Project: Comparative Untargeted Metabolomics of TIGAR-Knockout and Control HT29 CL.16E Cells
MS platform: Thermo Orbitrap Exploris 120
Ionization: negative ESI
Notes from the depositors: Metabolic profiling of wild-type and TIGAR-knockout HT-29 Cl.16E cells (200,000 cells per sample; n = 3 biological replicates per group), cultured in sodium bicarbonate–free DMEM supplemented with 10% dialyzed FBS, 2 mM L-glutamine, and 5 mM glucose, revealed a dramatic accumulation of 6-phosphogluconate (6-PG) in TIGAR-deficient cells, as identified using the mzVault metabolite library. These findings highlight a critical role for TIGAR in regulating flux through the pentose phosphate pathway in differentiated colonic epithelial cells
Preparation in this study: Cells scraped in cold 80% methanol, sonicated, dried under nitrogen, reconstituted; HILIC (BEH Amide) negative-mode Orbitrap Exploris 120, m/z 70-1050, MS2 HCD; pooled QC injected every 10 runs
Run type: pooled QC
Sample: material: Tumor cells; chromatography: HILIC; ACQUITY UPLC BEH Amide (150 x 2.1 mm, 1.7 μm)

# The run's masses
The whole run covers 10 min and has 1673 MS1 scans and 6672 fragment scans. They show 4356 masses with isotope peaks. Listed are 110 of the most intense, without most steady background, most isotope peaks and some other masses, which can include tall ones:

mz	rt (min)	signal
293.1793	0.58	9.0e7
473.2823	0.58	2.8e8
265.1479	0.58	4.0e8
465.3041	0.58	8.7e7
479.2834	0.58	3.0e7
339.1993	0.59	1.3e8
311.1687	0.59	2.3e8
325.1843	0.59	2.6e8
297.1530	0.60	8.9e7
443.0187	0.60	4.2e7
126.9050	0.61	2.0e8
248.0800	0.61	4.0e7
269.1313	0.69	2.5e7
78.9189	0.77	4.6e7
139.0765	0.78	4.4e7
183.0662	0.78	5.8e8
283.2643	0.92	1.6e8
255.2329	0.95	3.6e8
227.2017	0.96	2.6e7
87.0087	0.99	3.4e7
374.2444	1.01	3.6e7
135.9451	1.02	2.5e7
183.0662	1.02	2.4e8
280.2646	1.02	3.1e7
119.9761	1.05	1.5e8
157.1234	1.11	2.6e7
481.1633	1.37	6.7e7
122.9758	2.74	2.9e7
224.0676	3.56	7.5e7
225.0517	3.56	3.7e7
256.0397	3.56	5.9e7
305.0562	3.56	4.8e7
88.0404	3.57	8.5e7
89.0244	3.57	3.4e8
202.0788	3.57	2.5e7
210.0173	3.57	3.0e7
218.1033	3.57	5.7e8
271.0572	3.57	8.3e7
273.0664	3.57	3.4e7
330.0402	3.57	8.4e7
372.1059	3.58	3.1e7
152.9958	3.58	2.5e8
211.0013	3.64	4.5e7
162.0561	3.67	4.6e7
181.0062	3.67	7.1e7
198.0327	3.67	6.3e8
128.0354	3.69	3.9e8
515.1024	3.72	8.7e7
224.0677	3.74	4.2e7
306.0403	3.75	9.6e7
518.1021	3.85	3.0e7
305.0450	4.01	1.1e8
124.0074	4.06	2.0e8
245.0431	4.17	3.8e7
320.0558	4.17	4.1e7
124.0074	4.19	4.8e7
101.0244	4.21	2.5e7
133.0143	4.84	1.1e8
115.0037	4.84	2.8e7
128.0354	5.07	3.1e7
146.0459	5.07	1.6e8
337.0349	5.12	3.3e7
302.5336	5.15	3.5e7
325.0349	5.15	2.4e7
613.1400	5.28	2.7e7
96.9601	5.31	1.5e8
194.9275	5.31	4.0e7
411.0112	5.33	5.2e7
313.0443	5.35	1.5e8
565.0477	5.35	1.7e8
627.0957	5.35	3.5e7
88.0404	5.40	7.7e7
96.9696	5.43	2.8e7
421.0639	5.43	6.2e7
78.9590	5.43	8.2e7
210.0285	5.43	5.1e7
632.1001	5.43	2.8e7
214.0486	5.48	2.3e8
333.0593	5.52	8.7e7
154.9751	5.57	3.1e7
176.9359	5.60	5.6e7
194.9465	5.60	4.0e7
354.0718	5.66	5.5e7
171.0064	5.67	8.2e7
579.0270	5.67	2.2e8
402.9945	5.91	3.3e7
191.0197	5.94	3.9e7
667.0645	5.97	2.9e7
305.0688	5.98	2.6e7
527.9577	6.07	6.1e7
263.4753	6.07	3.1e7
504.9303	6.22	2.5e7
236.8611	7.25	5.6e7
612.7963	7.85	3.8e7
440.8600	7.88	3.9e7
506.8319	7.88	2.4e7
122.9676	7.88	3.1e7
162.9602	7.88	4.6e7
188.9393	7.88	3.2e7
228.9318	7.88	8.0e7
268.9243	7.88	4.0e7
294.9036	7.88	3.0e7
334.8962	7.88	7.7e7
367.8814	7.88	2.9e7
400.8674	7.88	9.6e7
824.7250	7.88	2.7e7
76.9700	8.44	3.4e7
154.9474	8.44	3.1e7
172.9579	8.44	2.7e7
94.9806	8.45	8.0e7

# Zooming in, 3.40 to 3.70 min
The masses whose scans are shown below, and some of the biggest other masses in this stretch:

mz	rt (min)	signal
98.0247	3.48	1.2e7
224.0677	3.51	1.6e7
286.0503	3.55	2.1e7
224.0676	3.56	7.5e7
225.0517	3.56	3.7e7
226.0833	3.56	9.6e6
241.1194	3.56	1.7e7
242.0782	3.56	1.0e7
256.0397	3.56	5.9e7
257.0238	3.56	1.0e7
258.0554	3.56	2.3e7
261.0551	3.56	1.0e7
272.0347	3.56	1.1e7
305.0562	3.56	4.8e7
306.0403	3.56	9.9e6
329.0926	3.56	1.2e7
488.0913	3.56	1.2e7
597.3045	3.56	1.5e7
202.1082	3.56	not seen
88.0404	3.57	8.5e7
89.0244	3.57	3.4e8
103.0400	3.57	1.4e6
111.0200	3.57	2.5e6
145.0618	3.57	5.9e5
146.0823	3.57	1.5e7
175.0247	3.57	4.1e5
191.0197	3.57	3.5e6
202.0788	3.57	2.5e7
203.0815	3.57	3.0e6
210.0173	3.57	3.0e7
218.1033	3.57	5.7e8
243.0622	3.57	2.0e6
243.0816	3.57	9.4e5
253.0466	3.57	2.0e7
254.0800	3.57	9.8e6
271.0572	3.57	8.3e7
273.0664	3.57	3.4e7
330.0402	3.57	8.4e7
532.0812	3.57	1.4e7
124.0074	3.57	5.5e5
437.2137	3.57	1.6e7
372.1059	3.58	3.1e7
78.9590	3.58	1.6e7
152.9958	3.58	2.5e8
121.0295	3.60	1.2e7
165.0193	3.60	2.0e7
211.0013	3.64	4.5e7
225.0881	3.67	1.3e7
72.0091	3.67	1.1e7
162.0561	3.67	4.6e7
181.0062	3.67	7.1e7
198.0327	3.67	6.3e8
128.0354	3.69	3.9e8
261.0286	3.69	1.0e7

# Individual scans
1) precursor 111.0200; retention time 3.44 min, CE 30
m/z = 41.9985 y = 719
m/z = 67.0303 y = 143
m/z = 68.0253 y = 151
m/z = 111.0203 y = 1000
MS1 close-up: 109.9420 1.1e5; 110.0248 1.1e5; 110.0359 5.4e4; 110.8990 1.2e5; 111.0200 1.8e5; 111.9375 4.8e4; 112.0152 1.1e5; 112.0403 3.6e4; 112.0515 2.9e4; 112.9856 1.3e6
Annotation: C4H3N2O2-; most likely C4H4N2O2 as [M-H]-. No structure assigned.
Candidates for C4H4N2O2 [M-H]-, with the chance of each:
- Uracil, O=c1cc[nH]c(=O)[nH]1, p=0.08
- 3H-imidazole-4-carboxylic acid, O=C(O)c1c[nH]cn1, p=0.06
- 1H-pyrazole-5-carboxylic acid, O=C(O)c1cc[nH]n1, p=0.03
- other, p=0.83
Peak formulas, by exact mass:
- 41.9985 = CNO- (C3H3NO lost)
- 67.0303 = C3H3N2- (CO2 lost)
- 111.0203 = C4H3N2O2- precursor

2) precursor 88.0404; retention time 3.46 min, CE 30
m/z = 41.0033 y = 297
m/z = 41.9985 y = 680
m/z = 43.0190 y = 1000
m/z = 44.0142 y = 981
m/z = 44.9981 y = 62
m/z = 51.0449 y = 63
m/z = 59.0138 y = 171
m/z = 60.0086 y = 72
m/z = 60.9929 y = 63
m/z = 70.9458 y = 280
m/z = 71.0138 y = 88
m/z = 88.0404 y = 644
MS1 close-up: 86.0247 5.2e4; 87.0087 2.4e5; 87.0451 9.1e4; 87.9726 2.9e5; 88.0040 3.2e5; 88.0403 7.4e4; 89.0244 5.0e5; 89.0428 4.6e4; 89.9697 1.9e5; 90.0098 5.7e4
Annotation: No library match. No formula scored well. Precursor loses CH3NO to 43.0190, C2H6O to 41.9985. By mass alone: 71.0138 C3H3O2-, 59.0138 C2H3O2-, 43.0190 C2H3O-, 41.0033 C2HO-. The spectrum may be mixed.

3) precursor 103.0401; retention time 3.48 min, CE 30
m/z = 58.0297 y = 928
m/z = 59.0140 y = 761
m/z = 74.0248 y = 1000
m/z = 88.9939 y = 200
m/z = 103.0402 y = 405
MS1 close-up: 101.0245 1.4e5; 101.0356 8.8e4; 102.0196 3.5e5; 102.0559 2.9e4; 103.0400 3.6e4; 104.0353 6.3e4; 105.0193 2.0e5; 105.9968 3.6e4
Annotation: Composition C4H7O3-; not identified further.

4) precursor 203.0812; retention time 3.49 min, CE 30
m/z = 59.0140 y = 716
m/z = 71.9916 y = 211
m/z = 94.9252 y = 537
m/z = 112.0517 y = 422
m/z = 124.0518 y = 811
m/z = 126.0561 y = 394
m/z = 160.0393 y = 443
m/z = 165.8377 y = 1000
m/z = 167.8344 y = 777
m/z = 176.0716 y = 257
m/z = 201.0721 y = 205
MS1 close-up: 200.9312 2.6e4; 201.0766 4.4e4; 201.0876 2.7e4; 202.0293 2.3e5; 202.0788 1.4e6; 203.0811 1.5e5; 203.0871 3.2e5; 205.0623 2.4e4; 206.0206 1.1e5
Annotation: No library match. No formula scored well. By mass alone: 126.0561 C6H8NO2-, 59.0140 C2H3O2-. The spectrum may be mixed.

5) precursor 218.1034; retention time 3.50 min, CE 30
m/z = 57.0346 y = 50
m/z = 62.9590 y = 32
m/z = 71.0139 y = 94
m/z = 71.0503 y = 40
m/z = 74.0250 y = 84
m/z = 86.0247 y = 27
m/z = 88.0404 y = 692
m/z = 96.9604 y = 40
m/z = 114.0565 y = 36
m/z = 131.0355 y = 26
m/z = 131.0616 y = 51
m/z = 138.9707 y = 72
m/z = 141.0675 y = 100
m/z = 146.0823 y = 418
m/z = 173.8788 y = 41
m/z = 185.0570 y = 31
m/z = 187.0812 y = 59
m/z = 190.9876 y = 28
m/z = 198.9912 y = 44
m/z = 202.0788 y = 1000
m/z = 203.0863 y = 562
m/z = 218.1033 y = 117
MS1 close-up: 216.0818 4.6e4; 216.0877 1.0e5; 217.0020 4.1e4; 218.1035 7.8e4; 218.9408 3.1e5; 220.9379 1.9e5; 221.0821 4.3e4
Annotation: Composition C9H16NO5-; not identified further. Much of the strong signal is not assigned to this ion.

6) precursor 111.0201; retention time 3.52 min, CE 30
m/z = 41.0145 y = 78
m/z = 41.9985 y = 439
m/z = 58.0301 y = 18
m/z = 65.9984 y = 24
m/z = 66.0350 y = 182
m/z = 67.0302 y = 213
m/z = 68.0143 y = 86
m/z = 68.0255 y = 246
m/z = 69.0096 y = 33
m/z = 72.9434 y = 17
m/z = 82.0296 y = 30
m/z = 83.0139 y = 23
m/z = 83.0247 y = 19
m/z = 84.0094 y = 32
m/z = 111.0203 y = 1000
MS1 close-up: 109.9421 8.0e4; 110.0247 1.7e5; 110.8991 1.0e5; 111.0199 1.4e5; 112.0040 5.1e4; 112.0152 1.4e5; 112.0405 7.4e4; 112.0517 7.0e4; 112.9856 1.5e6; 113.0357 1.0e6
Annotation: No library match. No formula scored well. Precursor loses HNCO to 68.0143, CO2 to 67.0302. By mass alone: 84.0094 C3H2NO2-, 83.0139 C4H3O2-, 69.0096 C2HN2O-, 68.0143 C3H2NO-, 67.0302 C3H3N2-.

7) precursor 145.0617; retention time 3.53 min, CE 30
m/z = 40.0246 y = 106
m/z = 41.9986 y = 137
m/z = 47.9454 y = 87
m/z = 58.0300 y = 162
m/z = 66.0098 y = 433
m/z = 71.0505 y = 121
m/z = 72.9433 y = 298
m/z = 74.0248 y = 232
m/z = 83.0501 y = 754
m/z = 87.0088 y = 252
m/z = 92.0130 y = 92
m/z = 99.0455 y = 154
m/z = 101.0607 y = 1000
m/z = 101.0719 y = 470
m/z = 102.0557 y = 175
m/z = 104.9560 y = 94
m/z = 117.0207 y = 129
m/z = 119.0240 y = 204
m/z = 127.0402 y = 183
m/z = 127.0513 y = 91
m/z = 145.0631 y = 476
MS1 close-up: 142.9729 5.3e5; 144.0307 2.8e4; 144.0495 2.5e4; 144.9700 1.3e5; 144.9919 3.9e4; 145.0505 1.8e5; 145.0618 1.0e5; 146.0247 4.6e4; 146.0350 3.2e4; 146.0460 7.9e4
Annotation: Composition C5H9N2O3-; not identified further. The spectrum may be mixed.

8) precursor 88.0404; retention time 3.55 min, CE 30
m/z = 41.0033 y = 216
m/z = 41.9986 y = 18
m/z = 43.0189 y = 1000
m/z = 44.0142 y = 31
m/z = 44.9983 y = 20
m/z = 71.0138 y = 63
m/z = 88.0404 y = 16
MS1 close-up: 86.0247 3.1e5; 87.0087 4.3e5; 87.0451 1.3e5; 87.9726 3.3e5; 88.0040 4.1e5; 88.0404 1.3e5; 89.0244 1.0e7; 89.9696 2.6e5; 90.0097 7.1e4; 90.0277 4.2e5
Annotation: Appears at about the same time as scan 5, whose fragments include this mass, so it may be a piece formed before the scan. Going by this scan only: Composition C3H6NO2-; not identified further. May be an in-source fragment.
Peak formulas, by exact mass:
- 41.0033 = C2HO- (CH5NO lost)
- 43.0189 = C2H3O- (CH3NO lost)
- 71.0138 = C3H3O2- (NH3 lost)
- 88.0404 = C3H6NO2- precursor

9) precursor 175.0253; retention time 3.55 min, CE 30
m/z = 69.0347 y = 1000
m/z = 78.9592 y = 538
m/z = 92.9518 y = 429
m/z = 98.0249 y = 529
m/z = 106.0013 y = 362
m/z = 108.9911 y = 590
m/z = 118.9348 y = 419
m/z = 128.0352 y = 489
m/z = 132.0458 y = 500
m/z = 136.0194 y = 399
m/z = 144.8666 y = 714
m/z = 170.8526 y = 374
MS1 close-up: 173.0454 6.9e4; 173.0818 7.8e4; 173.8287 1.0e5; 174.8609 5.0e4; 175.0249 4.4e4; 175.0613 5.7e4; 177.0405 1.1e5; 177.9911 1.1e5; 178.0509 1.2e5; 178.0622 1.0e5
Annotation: Best ion formula, uncertain: C6H7O6-. This scan alone may not settle the call. Much of the strong signal is not assigned to this ion. The spectrum may be mixed.

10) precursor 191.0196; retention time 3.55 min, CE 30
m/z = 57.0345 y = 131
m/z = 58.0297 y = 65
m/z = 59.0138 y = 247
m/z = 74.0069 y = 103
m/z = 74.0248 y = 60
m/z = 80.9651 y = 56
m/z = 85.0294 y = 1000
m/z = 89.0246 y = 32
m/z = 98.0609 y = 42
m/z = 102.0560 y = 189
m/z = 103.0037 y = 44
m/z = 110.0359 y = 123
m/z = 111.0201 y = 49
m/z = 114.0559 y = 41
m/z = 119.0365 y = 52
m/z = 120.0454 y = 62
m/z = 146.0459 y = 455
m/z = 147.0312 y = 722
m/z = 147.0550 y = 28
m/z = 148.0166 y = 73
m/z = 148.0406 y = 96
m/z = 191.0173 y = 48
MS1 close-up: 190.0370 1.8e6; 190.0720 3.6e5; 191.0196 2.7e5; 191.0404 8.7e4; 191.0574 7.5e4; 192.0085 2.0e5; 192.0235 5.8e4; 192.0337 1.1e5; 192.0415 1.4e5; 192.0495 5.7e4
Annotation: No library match. No formula scored well. By mass alone: 119.0365 C5H3N4-, 110.0359 C4H4N3O-, 85.0294 C4H5O2-, 59.0138 C2H3O2-, 57.0345 C3H5O-.

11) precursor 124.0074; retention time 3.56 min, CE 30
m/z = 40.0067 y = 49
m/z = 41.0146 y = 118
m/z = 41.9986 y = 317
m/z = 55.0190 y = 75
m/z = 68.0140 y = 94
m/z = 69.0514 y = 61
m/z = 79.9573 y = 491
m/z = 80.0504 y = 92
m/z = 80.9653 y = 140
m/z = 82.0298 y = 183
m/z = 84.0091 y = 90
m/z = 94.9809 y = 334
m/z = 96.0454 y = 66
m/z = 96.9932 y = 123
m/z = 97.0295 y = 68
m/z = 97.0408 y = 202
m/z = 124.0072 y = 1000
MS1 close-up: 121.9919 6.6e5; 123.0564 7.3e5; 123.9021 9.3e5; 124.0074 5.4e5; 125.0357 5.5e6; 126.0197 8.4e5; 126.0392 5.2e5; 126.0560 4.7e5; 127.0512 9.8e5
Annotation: C2H6NO3S-; most likely C2H7NO3S as [M-H]-. No structure assigned.
Candidates for C2H7NO3S [M-H]-, with the chance of each:
- Taurine, NCCS(=O)(=O)O, p=0.36
- other, p=0.64
Peak formulas, by exact mass:
- 41.9986 = CNO-
- 80.9653 = HO3S- (C2H5N lost)
- 94.9809 = CH3O3S- (CH3N lost)
- 124.0072 = C2H6NO3S- precursor

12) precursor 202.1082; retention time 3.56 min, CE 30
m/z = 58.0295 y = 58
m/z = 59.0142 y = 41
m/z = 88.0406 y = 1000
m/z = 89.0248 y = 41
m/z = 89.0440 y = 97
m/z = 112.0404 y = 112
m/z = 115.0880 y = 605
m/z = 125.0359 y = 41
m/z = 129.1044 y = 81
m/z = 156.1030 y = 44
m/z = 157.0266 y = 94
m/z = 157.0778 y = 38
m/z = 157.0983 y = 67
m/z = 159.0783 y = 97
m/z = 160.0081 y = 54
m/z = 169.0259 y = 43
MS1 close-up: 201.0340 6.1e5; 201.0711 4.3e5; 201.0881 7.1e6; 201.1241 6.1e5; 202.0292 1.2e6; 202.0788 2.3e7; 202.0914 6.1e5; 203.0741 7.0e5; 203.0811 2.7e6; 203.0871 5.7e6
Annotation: Composition C9H16NO4-; not identified further. Class: Carboxylic acids and derivatives.
Peak formulas, by exact mass:
- 58.0295 = C2H4NO-
- 59.0142 = C2H3O2-
- 88.0406 = C3H6NO2-
- 89.0248 = C3H5O3-
- 112.0404 = C5H6NO2- (C4H10O2 lost)
- 156.1030 = C8H14NO2- (CH2O2 lost)

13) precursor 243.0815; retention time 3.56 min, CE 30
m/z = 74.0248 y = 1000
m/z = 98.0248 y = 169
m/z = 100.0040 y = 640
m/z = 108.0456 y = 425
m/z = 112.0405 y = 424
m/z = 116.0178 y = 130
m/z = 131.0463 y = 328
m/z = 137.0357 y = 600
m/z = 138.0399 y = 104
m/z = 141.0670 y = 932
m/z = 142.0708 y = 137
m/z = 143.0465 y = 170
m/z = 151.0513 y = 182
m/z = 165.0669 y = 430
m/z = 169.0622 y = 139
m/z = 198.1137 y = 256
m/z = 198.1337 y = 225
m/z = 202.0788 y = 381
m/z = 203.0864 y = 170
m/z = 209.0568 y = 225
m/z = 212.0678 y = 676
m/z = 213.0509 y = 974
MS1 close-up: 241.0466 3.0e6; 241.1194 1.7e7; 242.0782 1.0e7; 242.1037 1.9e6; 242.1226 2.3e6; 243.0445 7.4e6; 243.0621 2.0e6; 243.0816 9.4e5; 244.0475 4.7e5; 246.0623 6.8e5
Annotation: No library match. No formula scored well. By mass alone: 169.0622 C7H9N2O3-, 143.0465 C5H7N2O3-, 141.0670 C6H9N2O2-, 112.0405 C5H6NO2-, 108.0456 C6H6NO-, 100.0040 C3H2NO3-, 98.0248 C4H4NO2-, 74.0248 C2H4NO2-. The spectrum may be mixed.

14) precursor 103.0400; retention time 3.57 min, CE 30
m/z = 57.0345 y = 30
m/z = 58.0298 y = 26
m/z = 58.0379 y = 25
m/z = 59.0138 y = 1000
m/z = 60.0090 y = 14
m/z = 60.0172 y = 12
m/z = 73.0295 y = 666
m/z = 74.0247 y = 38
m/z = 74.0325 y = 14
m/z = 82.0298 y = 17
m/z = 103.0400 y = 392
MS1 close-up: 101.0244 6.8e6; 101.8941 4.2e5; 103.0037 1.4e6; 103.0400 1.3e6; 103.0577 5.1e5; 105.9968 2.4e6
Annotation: Composition C4H7O3-; not identified further.
Peak formulas, by exact mass:
- 59.0138 = C2H3O2- (C2H4O lost)
- 73.0295 = C3H5O2- (CH2O lost)
- 103.0400 = C4H7O3- precursor

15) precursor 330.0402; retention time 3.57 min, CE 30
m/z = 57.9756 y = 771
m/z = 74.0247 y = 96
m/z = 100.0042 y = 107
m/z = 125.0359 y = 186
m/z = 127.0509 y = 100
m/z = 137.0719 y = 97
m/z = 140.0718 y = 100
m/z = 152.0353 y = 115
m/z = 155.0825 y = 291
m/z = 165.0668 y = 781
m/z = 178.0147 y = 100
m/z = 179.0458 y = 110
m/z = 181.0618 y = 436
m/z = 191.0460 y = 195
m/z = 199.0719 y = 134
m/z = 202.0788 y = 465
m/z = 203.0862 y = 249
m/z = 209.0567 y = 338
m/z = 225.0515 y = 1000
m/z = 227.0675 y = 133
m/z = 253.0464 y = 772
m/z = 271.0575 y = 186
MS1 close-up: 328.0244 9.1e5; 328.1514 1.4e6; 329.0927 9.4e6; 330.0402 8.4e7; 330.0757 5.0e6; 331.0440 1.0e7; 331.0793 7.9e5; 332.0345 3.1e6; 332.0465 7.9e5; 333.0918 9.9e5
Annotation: C11H12N3O7S-; most likely C11H13N3O7S as [M-H]-. No structure assigned.
Peak formulas, by exact mass:
- 57.9756 = CNS-
- 74.0247 = C2H4NO2-
- 100.0042 = C3H2NO3-
- 125.0359 = C5H5N2O2-
- 127.0509 = C5H7N2O2-
- 137.0719 = C7H9N2O-
- 140.0718 = C7H10NO2-
- 152.0353 = C7H6NO3-
- 165.0668 = C8H9N2O2-
- 179.0458 = C8H7N2O3-
- 181.0618 = C8H9N2O3-
- 191.0460 = C9H7N2O3-
- 199.0719 = C8H11N2O4-
- 209.0567 = C9H9N2O4-
- 225.0515 = C9H9N2O5-
- 227.0675 = C9H11N2O5-
- 253.0464 = C10H9N2O6- (CH3NOS lost)
- 271.0575 = C10H11N2O7- (CHNS lost)

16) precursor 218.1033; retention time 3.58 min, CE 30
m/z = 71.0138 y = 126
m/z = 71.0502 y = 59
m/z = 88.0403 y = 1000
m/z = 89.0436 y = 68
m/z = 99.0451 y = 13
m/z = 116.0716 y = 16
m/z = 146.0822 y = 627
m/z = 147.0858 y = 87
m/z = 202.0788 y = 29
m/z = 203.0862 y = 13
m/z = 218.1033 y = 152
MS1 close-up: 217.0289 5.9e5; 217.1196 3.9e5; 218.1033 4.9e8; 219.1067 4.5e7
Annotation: [M-H]-, C9H17NO5, C(O)(C(=O)NCCC(=O)O)C(C)(C)CO, pantothenic acid [level 2]. Class: Organic oxygen compounds / Organooxygen compounds.
Peak formulas, by exact mass:
- 71.0138 = C3H3O2-
- 71.0502 = C4H7O-
- 88.0403 = C3H6NO2-
- 99.0451 = C5H7O2-
- 116.0716 = C5H10NO2-
- 146.0822 = C6H12NO3- (C3H4O2 lost)
- 218.1033 = C9H16NO5- precursor

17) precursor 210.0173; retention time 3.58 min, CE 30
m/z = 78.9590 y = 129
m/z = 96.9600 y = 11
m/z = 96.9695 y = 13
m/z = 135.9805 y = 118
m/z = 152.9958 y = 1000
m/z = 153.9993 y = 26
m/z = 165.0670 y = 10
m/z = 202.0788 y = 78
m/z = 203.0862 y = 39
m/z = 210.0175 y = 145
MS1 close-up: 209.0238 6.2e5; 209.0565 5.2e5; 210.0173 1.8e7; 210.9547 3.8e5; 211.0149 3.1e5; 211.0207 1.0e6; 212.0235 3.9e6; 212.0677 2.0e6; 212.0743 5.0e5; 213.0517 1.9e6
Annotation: Composition C5H9NO6P-; not identified further.
Peak formulas, by exact mass:
- 78.9590 = O3P-
- 135.9805 = C2H3NO4P- (C3H6O2 lost)
- 152.9958 = C3H6O5P- (C2H3NO lost)
- 210.0175 = C5H9NO6P- precursor

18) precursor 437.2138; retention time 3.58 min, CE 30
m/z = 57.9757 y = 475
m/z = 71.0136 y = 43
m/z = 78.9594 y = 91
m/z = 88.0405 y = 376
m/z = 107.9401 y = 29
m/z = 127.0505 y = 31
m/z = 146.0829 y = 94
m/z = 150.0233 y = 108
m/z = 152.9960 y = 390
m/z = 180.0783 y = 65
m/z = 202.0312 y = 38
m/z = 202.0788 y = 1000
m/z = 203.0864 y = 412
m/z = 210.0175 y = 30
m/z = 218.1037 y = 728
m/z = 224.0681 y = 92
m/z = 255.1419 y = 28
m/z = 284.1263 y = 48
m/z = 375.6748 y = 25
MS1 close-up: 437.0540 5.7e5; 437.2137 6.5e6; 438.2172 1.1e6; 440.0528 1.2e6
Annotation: Appears at about the same time as scan 16, and the two masses fit one molecule, C9H17NO5, as [M-H]- there and [2M-H]- here. So this ion is probably C18H33N2O10-.
Peak formulas, by exact mass:
- 71.0136 = C3H3O2-
- 88.0405 = C3H6NO2-
- 146.0829 = C6H12NO3-
- 218.1037 = C9H16NO5-

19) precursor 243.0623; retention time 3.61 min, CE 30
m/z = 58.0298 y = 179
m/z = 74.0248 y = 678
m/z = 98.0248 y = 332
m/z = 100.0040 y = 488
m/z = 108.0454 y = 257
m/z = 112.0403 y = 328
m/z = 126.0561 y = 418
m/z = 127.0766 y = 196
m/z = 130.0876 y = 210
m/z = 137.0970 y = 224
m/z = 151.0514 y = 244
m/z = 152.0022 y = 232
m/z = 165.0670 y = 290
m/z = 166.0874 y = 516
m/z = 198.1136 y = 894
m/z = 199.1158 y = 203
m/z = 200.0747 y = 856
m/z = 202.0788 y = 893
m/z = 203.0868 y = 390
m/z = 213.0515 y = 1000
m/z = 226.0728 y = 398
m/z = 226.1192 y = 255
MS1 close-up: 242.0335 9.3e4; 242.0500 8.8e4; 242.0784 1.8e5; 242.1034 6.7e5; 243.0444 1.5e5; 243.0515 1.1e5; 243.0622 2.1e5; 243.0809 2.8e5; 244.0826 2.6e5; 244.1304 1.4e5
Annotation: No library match. No formula scored well. Precursor loses CH2O to 213.0515. By mass alone: 126.0561 C6H8NO2-, 112.0403 C5H6NO2-, 108.0454 C6H6NO-, 100.0040 C3H2NO3-, 98.0248 C4H4NO2-, 74.0248 C2H4NO2-, 58.0298 C2H4NO-. The spectrum may be mixed.

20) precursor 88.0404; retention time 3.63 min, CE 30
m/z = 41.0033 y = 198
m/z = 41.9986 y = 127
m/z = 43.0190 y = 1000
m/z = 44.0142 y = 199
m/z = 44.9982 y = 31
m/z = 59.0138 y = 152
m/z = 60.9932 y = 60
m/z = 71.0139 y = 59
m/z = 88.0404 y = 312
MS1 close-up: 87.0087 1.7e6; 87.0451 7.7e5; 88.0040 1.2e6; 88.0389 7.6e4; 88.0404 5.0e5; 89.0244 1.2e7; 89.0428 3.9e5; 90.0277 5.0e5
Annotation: Appears at about the same time as scan 16, whose fragments include this mass, so it may be a piece formed before the scan. From this scan alone: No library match. No formula scored well. Precursor loses CH3NO to 43.0190. By mass alone: 71.0139 C3H3O2-, 59.0138 C2H3O2-, 43.0190 C2H3O-, 41.0033 C2HO-. The spectrum may be mixed.

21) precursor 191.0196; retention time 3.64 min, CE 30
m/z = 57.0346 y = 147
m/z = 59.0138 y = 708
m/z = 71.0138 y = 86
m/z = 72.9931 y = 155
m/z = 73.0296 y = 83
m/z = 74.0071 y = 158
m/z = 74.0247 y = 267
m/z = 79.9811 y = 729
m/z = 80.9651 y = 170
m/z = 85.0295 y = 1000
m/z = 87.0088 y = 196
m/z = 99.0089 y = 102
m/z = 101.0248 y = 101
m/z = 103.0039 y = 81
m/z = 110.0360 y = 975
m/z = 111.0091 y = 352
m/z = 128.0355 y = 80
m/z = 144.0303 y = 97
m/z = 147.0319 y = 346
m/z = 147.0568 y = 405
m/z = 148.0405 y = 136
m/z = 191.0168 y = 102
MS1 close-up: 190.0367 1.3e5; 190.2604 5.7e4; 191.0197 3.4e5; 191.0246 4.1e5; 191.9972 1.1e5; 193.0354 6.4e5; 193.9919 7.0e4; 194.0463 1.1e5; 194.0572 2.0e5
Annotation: Composition C6H7O7-; not identified further. The spectrum may be mixed.

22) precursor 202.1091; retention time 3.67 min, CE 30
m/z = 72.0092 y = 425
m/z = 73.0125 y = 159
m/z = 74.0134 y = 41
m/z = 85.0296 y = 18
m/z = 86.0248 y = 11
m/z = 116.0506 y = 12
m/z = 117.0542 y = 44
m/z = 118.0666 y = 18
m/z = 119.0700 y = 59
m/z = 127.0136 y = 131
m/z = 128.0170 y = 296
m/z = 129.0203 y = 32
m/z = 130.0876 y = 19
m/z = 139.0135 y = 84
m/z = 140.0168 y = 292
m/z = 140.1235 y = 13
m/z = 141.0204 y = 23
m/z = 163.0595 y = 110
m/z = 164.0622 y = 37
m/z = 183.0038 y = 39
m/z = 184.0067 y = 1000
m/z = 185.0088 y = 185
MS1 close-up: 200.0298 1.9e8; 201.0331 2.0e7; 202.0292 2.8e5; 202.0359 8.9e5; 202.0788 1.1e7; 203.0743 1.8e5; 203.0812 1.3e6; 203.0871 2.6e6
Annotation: C9H16NO4-; most likely C9H17NO4 as [M-H]-. No structure assigned. Much of the strong signal is not assigned to this ion.

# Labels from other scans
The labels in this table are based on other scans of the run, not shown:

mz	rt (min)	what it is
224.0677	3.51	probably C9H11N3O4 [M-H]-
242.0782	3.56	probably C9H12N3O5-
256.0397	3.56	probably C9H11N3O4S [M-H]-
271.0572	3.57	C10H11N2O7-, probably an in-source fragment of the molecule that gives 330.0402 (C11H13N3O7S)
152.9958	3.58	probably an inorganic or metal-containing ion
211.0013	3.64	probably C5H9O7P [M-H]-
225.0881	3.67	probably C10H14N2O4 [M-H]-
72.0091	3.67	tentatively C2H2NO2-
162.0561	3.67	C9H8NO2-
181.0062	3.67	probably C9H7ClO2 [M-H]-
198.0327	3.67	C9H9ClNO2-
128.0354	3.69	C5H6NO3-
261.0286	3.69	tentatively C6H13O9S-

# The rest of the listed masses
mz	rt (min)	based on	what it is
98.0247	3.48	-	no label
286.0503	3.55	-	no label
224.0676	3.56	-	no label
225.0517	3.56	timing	probably an in-source fragment of the molecule that gives 330.0402 (C11H13N3O7S)
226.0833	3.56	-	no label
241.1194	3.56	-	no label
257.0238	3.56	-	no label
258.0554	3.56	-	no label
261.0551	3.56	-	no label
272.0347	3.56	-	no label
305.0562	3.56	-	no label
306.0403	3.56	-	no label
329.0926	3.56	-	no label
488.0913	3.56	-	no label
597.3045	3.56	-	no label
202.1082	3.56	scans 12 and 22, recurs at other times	probably C9H17NO4 [M-H]- (the spectrum may be mixed) (not in the survey scan, so doubtful) (perhaps background, or a peak's tail)
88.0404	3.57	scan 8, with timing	C3H6NO2-, probably an in-source fragment of the molecule that gives 218.1033 (putatively pantothenic acid)
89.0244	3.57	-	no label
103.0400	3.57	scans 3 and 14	probably C4H7O3-
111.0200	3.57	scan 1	probably C4H4N2O2 [M-H]-
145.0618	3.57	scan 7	probably C5H9N2O3- (the spectrum may be mixed)
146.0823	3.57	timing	probably an in-source fragment of the molecule that gives 218.1033 (putatively pantothenic acid)
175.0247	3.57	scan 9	tentatively C6H7O6- (the spectrum may be mixed)
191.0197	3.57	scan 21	probably C6H7O7- (the spectrum may be mixed)
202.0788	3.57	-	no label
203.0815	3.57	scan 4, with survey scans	probably an isotope peak of 202.0788
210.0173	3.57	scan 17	C5H9NO6P-
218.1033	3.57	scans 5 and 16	putatively pantothenic acid, C9H17NO5 [M-H]-
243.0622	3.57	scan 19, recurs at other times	no label (perhaps background, or a peak's tail)
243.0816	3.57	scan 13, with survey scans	probably an isotope peak of 242.0782
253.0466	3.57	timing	probably an in-source fragment of the molecule that gives 330.0402 (C11H13N3O7S)
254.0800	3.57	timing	probably [M+Cl]- of the molecule that gives 218.1033 (putatively pantothenic acid)
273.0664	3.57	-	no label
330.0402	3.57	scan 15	probably C11H13N3O7S [M-H]-
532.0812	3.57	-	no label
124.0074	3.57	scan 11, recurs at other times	probably C2H7NO3S [M-H]- (perhaps background, or a peak's tail)
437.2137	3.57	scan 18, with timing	probably [2M-H]- of the molecule that gives 218.1033 (putatively pantothenic acid)
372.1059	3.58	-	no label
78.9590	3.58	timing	probably an in-source fragment of the molecule that gives 210.0173 (C5H9NO6P-)
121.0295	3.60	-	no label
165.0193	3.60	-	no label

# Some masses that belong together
- At 3.57 min, 5 masses probably come from one molecule, putatively pantothenic acid (C9H17NO5): 218.1033 [M-H]-, 254.0800 [M+Cl]-, 437.2137 [2M-H]-, 88.0404 fragment and 146.0823 fragment.
- At 3.57 min, 4 masses probably come from one molecule, C11H13N3O7S: 330.0402 [M-H]-, 225.0517 fragment, 253.0466 fragment and 271.0572 fragment.